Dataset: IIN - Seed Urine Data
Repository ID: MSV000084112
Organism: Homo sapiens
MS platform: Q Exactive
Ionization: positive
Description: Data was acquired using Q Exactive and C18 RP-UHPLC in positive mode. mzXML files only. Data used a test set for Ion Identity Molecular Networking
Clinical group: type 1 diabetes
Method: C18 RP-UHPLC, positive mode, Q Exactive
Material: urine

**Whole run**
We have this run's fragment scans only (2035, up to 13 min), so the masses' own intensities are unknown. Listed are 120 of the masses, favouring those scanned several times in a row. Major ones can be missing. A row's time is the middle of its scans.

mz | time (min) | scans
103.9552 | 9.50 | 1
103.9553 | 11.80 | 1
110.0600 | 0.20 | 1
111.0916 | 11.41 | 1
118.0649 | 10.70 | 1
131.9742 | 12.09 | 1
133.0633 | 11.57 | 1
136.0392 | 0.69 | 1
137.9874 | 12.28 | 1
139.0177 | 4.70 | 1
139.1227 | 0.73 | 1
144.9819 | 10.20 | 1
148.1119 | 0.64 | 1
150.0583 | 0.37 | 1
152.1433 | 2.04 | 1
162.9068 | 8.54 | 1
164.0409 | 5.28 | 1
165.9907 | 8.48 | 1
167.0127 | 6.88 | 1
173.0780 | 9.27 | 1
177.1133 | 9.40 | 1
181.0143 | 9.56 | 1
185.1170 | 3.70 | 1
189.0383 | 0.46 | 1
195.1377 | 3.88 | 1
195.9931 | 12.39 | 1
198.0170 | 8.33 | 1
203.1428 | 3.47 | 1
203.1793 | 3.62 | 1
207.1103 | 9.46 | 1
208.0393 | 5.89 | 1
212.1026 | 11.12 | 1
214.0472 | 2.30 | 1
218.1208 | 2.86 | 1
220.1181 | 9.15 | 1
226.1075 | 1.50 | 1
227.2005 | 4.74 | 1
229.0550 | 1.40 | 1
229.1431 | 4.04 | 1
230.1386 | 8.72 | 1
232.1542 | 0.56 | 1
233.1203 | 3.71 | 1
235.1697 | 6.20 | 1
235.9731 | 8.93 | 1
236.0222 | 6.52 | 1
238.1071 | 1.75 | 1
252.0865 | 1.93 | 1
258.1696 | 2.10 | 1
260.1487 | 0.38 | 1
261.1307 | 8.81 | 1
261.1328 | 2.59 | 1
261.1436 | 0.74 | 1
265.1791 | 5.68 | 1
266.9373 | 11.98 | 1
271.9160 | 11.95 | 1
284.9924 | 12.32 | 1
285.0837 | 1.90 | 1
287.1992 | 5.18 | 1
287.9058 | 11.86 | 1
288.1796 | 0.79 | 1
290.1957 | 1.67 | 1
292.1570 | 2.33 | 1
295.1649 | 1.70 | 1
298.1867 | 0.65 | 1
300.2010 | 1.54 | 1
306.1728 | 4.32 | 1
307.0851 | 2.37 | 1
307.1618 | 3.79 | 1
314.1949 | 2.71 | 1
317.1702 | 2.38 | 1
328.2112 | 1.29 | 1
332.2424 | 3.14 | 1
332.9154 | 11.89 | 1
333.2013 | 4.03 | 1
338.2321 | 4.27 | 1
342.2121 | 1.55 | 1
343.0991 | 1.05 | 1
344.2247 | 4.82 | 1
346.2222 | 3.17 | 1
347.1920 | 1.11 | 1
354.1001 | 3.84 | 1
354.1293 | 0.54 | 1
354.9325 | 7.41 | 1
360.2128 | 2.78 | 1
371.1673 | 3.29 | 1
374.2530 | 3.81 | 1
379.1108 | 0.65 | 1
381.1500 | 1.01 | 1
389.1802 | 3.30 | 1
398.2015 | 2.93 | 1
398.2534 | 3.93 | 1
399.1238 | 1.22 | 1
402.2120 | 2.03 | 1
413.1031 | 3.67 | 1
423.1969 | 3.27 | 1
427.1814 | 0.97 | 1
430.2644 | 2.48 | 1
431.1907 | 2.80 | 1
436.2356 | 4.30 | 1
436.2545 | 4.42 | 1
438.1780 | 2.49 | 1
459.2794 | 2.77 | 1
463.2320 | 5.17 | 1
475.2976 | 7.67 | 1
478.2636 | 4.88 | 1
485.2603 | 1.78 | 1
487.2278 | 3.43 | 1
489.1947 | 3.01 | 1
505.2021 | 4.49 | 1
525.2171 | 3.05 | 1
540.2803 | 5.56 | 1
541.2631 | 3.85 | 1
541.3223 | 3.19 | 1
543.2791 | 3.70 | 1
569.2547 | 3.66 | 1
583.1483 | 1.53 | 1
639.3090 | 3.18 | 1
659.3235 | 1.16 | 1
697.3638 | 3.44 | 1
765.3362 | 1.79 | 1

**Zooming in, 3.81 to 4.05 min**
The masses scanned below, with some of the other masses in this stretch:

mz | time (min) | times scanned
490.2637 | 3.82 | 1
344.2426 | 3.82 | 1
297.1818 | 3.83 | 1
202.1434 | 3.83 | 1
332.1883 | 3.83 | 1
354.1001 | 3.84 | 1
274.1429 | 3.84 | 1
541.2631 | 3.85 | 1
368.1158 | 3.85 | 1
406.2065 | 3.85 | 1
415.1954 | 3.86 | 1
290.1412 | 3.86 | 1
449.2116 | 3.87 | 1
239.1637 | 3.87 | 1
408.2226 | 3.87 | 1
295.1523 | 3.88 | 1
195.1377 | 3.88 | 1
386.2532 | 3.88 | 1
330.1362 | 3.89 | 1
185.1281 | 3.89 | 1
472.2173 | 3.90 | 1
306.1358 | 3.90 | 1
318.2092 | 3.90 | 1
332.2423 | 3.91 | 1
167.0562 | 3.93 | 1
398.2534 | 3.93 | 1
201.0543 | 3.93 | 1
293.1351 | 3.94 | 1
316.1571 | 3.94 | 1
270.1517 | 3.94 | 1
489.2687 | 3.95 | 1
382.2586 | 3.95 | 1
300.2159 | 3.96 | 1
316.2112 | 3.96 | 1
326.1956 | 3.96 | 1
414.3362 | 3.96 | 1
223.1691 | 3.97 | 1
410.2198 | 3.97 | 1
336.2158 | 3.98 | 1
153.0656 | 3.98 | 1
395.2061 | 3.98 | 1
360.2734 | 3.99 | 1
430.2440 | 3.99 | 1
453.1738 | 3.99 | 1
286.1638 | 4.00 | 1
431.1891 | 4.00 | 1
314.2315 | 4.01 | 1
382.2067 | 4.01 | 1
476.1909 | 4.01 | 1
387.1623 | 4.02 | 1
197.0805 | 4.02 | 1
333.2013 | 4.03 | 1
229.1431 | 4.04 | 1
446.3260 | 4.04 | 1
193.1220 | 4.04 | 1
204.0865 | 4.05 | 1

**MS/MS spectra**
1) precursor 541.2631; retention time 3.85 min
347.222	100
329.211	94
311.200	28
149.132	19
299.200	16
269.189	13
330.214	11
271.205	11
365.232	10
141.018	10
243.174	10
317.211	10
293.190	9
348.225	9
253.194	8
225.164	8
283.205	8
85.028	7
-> Tentatively CC12CCC(OC3OC(C(=O)O)C(O)C(O)C3O)CC1CCC1C2C(=O)CC2(C)C1CCC2(O)C(=O)CO or a related isomer (C27H40O11, [M+H]+). (p = 0.52).
Structure candidates for C27H40O11 [M+H]+, most likely first:
CC12CCC(OC3OC(C(=O)O)C(O)C(O)C3O)CC1CCC1C2C(=O)CC2(C)C1CCC2(O)C(=O)CO 0.33
CC12CCC(O)CC1CCC1C2C(=O)CC2(C)C1CCC2(O)C(=O)COC1OC(C(=O)O)C(O)C(O)C1O 0.23
other 0.44
Assigned peaks:
85.028: C4H5O2+
141.018: C6H5O4+
149.132: C11H17+
225.164: C17H21+
243.174: C17H23O+
253.194: C19H25+
269.189: C19H25O+
271.205: C19H27O+
283.205: C20H27O+
293.190: C21H25O+
299.200: C20H27O2+
311.200: C21H27O2+
317.211: C20H29O3+
329.211: C21H29O3+
347.222: C21H31O4+
365.232: C21H33O5+

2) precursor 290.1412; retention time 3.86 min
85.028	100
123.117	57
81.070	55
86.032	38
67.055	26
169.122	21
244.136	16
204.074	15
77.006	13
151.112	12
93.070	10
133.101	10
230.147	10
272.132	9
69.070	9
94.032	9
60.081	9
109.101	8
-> Best ion formula, uncertain: C13H24NO4S+. (p = 0.59).
Assigned peaks:
60.081: C3H10N+
67.055: C5H7+
69.070: C5H9+
77.006: C2H5OS+
81.070: C6H9+
85.028: C4H5O2+
93.070: C7H9+
94.032: C2H8NOS+
109.101: C8H13+
123.117: C9H15+
133.101: C10H13+
151.112: C10H15O+
169.122: C10H17O2+
244.136: C12H22NO2S+
272.132: C13H22NO3S+

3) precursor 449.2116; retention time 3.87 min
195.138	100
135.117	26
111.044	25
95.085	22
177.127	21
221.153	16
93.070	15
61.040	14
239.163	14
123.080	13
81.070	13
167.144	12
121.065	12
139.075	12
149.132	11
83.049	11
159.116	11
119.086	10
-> Low-mass fragments fit 167.144 C11H19O+, 159.116 C12H15+, 149.132 C11H17+, 135.117 C10H15+, 123.080 C8H11O+, 121.065 C8H9O+, 119.086 C9H11+, 111.044 C6H7O2+, 95.085 C7H11+, 93.070 C7H9+, 83.049 C5H7O+, 81.070 C6H9+. Candidate ion formulas, none certain: C19H33N2O10+, score 0.35. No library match.

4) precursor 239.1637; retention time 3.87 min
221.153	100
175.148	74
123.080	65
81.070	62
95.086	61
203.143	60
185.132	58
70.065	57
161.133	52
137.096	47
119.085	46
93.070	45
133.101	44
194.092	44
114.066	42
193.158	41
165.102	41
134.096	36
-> Neutral losses: H2O to 221.153, 2 H2O to 203.143, 3 H2O to 185.132, CH2O2 + H2O to 175.148. Low-mass fragments fit 165.102 C9H13N2O+, 161.133 C12H17+, 137.096 C9H13O+, 133.101 C10H13+, 123.080 C8H11O+, 119.085 C9H11+, 95.086 C7H11+, 93.070 C7H9+, 81.070 C6H9+. No formula scored well. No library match.

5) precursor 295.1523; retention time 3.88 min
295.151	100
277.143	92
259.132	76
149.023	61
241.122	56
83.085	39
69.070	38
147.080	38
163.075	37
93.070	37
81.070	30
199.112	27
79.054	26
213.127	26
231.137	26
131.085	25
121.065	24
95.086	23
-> Neutral losses: H2O to 277.143, 2 H2O to 259.132, CH2O2 + H2O to 231.137. Low-mass fragments fit 131.085 C10H11+, 121.065 C8H9O+, 95.086 C7H11+, 93.070 C7H9+, 83.085 C6H11+, 81.070 C6H9+, 79.054 C6H7+, 69.070 C5H9+. No formula scored well. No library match.

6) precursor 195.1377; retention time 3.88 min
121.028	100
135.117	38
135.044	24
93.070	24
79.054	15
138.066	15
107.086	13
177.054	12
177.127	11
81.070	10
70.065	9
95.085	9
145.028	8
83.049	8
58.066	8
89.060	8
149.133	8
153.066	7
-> The ion is C12H19O2+. A better scan would help confirm this.

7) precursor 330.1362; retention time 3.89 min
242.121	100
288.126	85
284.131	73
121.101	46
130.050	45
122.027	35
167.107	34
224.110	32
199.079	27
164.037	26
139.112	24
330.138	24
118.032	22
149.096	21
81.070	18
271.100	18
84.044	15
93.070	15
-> C15H24NO5S+; most likely C15H23NO5S as [M+H]+. No structure assigned. (p = 0.88).
Assigned peaks:
81.070: C6H9+
84.044: C4H6NO+
93.070: C7H9+
118.032: C4H8NOS+
121.101: C9H13+
122.027: C3H8NO2S+
130.050: C5H8NO3+
139.112: C9H15O+
149.096: C10H13O+
164.037: C5H10NO3S+
167.107: C10H15O2+
199.079: C10H15O2S+
224.110: C12H18NOS+
242.121: C12H20NO2S+
271.100: C13H19O4S+
284.131: C14H22NO3S+
288.126: C13H22NO4S+
330.138: precursor

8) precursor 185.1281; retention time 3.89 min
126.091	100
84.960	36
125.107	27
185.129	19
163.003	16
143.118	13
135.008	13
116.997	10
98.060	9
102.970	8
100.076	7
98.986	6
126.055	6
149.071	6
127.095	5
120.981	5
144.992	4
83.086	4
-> C9H17N2O2+; most likely C9H16N2O2 as [M+H]+. No structure assigned. (p = 0.76).
Structure candidates for C9H16N2O2 [M+H]+, most likely first:
N-[3-(2-oxopyrrolidin-1-yl)propyl]acetamide, CC(=O)NCCCN1CCCC1=O 0.46
other 0.54
Assigned peaks:
98.060: C5H8NO+
100.076: C5H10NO+
125.107: C7H13N2+
126.055: C6H8NO2+
126.091: C7H12NO+
143.118: C7H15N2O+
185.129: precursor

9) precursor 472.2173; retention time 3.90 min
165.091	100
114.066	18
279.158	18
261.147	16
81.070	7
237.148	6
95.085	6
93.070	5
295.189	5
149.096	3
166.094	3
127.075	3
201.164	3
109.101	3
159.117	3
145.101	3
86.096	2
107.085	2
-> Likely alpha-CEHC glucuronide, Cc1c(C)c2c(c(C)c1OC1OC(C(=O)O)C(O)C(O)C1O)CCC(C)(CCC(=O)O)O2 or a close isomer (C22H30O10, [M+NH4]+). (p = 0.81).
Structure candidates for C22H30O10 [M+NH4]+, most likely first:
alpha-CEHC glucuronide, Cc1c(C)c2c(c(C)c1OC1OC(C(=O)O)C(O)C(O)C1O)CCC(C)(CCC(=O)O)O2 0.34
other 0.66
Assigned peaks:
81.070: C6H9+
93.070: C7H9+
95.085: C7H11+
165.091: C10H13O2+
237.148: C14H21O3+
261.147: C16H21O3+

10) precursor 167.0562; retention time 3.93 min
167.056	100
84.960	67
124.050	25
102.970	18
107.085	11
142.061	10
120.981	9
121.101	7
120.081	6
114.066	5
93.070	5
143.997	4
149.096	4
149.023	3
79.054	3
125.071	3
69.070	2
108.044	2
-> C6H7N4O2+; most likely C6H6N4O2 as [M+H]+. No structure assigned.

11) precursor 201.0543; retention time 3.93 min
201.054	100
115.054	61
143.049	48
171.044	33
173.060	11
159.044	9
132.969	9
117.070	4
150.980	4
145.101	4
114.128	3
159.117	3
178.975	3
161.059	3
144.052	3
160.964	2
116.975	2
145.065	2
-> The ion is C12H9O3+. (p = 1.00).
Assigned peaks:
115.054: C9H7+
117.070: C9H9+
143.049: C10H7O+
159.044: C10H7O2+
171.044: C11H7O2+
173.060: C11H9O2+
201.054: precursor

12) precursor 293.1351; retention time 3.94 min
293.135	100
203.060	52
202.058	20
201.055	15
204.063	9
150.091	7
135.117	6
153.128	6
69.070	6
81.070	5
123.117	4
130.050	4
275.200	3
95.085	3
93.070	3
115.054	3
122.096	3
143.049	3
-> Best ion formula, uncertain: C14H22NaO5+. This ion alone may not settle the call.

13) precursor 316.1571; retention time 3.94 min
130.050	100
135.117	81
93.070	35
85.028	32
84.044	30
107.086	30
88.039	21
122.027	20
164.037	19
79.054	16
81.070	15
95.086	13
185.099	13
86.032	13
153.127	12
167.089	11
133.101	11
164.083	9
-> Candidate ion formulas, none certain: C15H26NO4S+, score 0.83. Top candidate: [M+H]+ of C15H25NO4S. If C15H26NO4S+: fragment formulas: 185.099 C10H17OS+, 167.089 C10H15S+, 164.037 C5H10NO3S+, 153.127 C10H17O+, 135.117 C10H15+, 133.101 C10H13+, 130.050 C5H8NO3+, 122.027 C3H8NO2S+, 107.086 C8H11+, 95.086 C7H11+, 93.070 C7H9+, 88.039 C3H6NO2+, 85.028 C4H5O2+, 84.044 C4H6NO+, 81.070 C6H9+, 79.054 C6H7+. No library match.

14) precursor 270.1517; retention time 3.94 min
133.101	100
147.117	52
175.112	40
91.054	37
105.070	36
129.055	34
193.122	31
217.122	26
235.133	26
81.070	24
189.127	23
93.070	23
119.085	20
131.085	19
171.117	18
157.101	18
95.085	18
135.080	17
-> Best ion formula, uncertain: C14H24NO2S+. This ion alone may not settle the call. (p = 0.72).
Assigned peaks:
81.070: C6H9+
91.054: C7H7+
93.070: C7H9+
95.085: C7H11+
105.070: C8H9+
119.085: C9H11+
131.085: C10H11+
133.101: C10H13+
135.080: C9H11O+
147.117: C11H15+
157.101: C12H13+
171.117: C13H15+
175.112: C12H15O+
189.127: C13H17O+
193.122: C12H17O2+

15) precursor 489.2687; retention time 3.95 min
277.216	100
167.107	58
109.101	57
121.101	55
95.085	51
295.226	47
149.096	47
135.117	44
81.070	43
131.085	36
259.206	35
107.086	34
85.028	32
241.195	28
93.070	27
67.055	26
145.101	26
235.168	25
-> C24H41O10+; most likely C24H40O10 as [M+H]+. No structure assigned. (p = 0.79). Likely class: Fatty Acyls.
Assigned peaks:
67.055: C5H7+
81.070: C6H9+
85.028: C4H5O2+
93.070: C7H9+
95.085: C7H11+
107.086: C8H11+
109.101: C8H13+
121.101: C9H13+
131.085: C10H11+
135.117: C10H15+
145.101: C11H13+
149.096: C10H13O+
167.107: C10H15O2+
241.195: C18H25+
259.206: C18H27O+
277.216: C18H29O2+
295.226: C18H31O3+

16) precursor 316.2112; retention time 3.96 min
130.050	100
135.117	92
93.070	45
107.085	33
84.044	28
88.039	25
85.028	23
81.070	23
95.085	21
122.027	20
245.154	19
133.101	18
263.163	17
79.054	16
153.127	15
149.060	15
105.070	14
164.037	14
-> Best ion formula, uncertain: C16H30NO5+. (p = 0.78).
Assigned peaks:
79.054: C6H7+
81.070: C6H9+
85.028: C4H5O2+
93.070: C7H9+
95.085: C7H11+
105.070: C8H9+
107.085: C8H11+
133.101: C10H13+
135.117: C10H15+
149.060: C9H9O2+
153.127: C10H17O+
245.154: C16H21O2+
263.163: C16H23O3+

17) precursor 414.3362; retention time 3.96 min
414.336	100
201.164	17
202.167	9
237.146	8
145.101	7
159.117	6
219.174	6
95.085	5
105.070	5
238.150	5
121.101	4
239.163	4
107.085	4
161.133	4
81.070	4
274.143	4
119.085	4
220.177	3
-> Low-mass fragments fit 161.133 C12H17+, 159.117 C12H15+, 145.101 C11H13+, 121.101 C9H13+, 119.085 C9H11+, 107.085 C8H11+, 105.070 C8H9+, 95.085 C7H11+, 81.070 C6H9+. No formula scored well. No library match.

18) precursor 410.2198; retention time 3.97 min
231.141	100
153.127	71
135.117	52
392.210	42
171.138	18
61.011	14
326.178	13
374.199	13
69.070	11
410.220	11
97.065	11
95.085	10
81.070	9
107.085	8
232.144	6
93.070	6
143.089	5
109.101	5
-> C18H36NO7S+; most likely C18H35NO7S as [M+H]+. No structure assigned. (p = 0.77).
Assigned peaks:
61.011: C2H5S+
69.070: C5H9+
81.070: C6H9+
93.070: C7H9+
95.085: C7H11+
97.065: C6H9O+
107.085: C8H11+
109.101: C8H13+
135.117: C10H15+
143.089: C8H15S+
153.127: C10H17O+
171.138: C10H19O2+
231.141: C12H23O2S+
326.178: C17H28NO3S+
374.199: C18H32NO5S+
392.210: C18H34NO6S+
410.220: precursor

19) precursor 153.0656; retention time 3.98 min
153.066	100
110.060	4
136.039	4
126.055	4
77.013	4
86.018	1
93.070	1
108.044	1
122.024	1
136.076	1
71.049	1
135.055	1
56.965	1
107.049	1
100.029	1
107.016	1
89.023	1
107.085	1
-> The ion is C7H9N2O2+. (p = 1.00).
Assigned peaks:
71.049: C4H7O+
77.013: C4HN2+
108.044: C6H6NO+
110.060: C6H8NO+
122.024: C6H4NO2+
126.055: C6H8NO2+
135.055: C7H7N2O+
136.039: C7H6NO2+
153.066: precursor

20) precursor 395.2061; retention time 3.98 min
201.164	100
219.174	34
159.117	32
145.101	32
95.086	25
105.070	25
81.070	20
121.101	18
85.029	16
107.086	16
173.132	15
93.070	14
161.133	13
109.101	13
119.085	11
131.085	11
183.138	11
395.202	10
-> Best ion formula, uncertain: C21H31O7+. (p = 0.81).
Assigned peaks:
81.070: C6H9+
85.029: C4H5O2+
93.070: C7H9+
95.086: C7H11+
105.070: C8H9+
107.086: C8H11+
109.101: C8H13+
119.085: C9H11+
121.101: C9H13+
131.085: C10H11+
145.101: C11H13+
159.117: C12H15+
161.133: C12H17+
173.132: C13H17+
183.138: C11H19O2+
201.164: C15H21+
219.174: C15H23O+
395.202: precursor

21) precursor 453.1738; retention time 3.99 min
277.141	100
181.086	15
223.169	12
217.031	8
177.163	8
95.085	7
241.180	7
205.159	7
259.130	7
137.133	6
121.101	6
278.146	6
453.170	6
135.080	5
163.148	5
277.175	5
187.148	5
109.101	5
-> Best ion formula, uncertain: C22H29O10+. A better scan would help confirm this. Much of the strong signal is not assigned to this ion.

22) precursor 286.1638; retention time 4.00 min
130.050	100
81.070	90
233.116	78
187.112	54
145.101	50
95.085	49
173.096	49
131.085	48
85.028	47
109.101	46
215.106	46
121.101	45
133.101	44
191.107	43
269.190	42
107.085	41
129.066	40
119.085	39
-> Best ion formula, uncertain: C14H24NO5+. A better scan would help confirm this. (p = 0.85).
Assigned peaks:
81.070: C6H9+
85.028: C4H5O2+
95.085: C7H11+
107.085: C8H11+
109.101: C8H13+
119.085: C9H11+
121.101: C9H13+
130.050: C5H8NO3+
131.085: C10H11+
133.101: C10H13+
145.101: C11H13+
173.096: C12H13O+
187.112: C13H15O+
191.107: C12H15O2+
215.106: C14H15O2+
233.116: C14H17O3+

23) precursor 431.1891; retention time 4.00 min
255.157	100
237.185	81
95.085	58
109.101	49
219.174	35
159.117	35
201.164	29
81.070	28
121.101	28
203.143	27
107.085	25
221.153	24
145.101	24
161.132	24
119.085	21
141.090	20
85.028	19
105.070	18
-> Neutral losses: C6H8O6 to 255.157. Low-mass fragments fit 161.132 C12H17+, 159.117 C12H15+, 145.101 C11H13+, 141.090 C8H13O2+, 121.101 C9H13+, 119.085 C9H11+, 109.101 C8H13+, 107.085 C8H11+, 105.070 C8H9+, 95.085 C7H11+, 85.028 C4H5O2+, 81.070 C6H9+. No formula scored well. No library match.

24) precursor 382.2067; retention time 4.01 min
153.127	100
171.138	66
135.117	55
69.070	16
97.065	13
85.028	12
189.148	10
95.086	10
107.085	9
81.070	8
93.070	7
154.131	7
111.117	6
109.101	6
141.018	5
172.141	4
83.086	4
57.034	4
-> C16H32NO9+; most likely C16H28O9 as [M+NH4]+. No structure assigned. (p = 0.97).
Assigned peaks:
57.034: C3H5O+
69.070: C5H9+
81.070: C6H9+
83.086: C6H11+
85.028: C4H5O2+
93.070: C7H9+
95.086: C7H11+
97.065: C6H9O+
107.085: C8H11+
109.101: C8H13+
111.117: C8H15+
135.117: C10H15+
141.018: C6H5O4+
153.127: C10H17O+
171.138: C10H19O2+
189.148: C10H21O3+

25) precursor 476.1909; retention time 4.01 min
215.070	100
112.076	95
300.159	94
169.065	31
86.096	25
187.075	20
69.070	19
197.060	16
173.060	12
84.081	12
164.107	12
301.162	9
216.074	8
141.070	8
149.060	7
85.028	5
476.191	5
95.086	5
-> C24H30NO9+; most likely C24H29NO9 as [M+H]+. No structure assigned. (p = 0.84).
Assigned peaks:
69.070: C5H9+
84.081: C5H10N+
85.028: C4H5O2+
86.096: C5H12N+
95.086: C7H11+
112.076: C6H10NO+
141.070: C11H9+
149.060: C9H9O2+
164.107: C10H14NO+
169.065: C12H9O+
173.060: C11H9O2+
187.075: C12H11O2+
197.060: C13H9O2+
215.070: C13H11O3+
300.159: C18H22NO3+
476.191: precursor

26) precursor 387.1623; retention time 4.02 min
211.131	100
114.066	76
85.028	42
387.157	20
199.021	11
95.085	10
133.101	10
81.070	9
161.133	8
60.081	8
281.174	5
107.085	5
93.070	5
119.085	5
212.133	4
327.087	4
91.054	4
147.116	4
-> Comes out with scan 24, and together they fit one molecule, C16H28O9, as [M+NH4]+ there and [M+Na]+ here. So this ion is probably C16H28NaO9+.
Assigned peaks:
81.070: C6H9+
85.028: C4H5O2+
91.054: C7H7+
93.070: C7H9+
95.085: C7H11+
107.085: C8H11+
119.085: C9H11+
133.101: C10H13+
161.133: C12H17+
199.021: C6H8NaO6+
211.131: C10H20NaO3+

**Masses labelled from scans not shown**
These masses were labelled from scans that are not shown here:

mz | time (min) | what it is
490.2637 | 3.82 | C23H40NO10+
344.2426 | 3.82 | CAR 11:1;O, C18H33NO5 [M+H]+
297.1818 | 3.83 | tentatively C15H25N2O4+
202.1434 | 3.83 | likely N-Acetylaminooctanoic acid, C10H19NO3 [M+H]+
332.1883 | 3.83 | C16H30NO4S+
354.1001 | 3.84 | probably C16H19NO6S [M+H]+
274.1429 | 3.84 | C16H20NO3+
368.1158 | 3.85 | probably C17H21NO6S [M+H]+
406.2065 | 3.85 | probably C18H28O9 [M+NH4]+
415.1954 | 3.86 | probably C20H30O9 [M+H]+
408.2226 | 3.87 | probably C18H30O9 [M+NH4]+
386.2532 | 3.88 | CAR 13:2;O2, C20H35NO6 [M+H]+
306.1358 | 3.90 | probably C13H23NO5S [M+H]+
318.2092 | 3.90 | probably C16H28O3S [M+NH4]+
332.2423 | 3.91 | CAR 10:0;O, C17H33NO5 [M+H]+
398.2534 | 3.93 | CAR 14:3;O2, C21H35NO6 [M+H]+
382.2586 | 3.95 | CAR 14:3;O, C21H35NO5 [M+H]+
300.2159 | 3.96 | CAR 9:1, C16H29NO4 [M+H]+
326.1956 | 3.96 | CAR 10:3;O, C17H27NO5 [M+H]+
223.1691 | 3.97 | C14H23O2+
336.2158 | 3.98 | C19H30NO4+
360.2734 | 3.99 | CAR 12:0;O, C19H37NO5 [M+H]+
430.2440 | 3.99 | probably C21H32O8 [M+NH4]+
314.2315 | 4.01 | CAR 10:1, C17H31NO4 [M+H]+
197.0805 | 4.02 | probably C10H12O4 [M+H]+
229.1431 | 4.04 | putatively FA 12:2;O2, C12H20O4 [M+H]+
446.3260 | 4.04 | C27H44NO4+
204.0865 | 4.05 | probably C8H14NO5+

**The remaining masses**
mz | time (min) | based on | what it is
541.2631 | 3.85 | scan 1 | tentatively CC12CCC(OC3OC(C(=O)O)C(O)C(O)C3O)CC1CCC1C2C(=O)CC2(C)C1CCC2(O)C(=O)CO or an isomer, C27H40O11 [M+H]+
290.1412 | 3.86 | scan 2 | tentatively C13H24NO4S+
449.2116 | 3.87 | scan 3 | unassigned
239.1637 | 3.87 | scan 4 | unassigned
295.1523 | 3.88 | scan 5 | unassigned
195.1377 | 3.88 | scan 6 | probably C12H19O2+
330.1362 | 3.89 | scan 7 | probably C15H23NO5S [M+H]+
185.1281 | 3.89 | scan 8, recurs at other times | probably C9H16N2O2 [M+H]+ (perhaps background, or a peak's tail)
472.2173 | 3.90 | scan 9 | likely alpha-CEHC glucuronide or an isomer, C22H30O10 [M+NH4]+
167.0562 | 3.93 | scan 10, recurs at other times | probably C6H6N4O2 [M+H]+ (perhaps background, or a peak's tail)
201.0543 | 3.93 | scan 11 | C12H9O3+
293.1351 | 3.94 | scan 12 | tentatively C14H22NaO5+
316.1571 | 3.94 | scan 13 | unassigned
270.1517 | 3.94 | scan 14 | tentatively C14H24NO2S+
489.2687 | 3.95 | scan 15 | probably C24H40O10 [M+H]+
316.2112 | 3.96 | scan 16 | tentatively C16H30NO5+
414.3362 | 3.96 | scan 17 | unassigned
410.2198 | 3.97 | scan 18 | probably C18H35NO7S [M+H]+
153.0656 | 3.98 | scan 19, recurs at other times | C7H9N2O2+ (perhaps background, or a peak's tail)
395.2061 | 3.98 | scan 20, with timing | probably [M+H-H2O]+ of the molecule that gives 430.2440 (C21H32O8)
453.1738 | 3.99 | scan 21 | tentatively C22H29O10+ (the spectrum may be mixed)
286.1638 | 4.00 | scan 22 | tentatively C14H24NO5+
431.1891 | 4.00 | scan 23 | unassigned
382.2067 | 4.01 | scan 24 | probably C16H28O9 [M+NH4]+
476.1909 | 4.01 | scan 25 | probably C24H29NO9 [M+H]+
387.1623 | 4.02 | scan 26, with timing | probably [M+Na]+ of the molecule that gives 382.2067 (C16H28O9)
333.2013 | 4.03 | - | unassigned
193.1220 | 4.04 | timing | probably [M+H-2H2O]+ of the molecule that gives 229.1431 (putatively FA 12:2;O2)

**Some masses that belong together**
- At 3.99 min, 2 masses probably come from one molecule, C21H32O8: 430.2440 [M+NH4]+ and 395.2061 [M+H-H2O]+.
- At 4.01 min, 2 masses probably come from one molecule, C16H28O9: 382.2067 [M+NH4]+ and 387.1623 [M+Na]+.
- At 4.04 min, 2 masses probably come from one molecule, putatively FA 12:2;O2 (C12H20O4): 229.1431 [M+H]+ and 193.1220 [M+H-2H2O]+.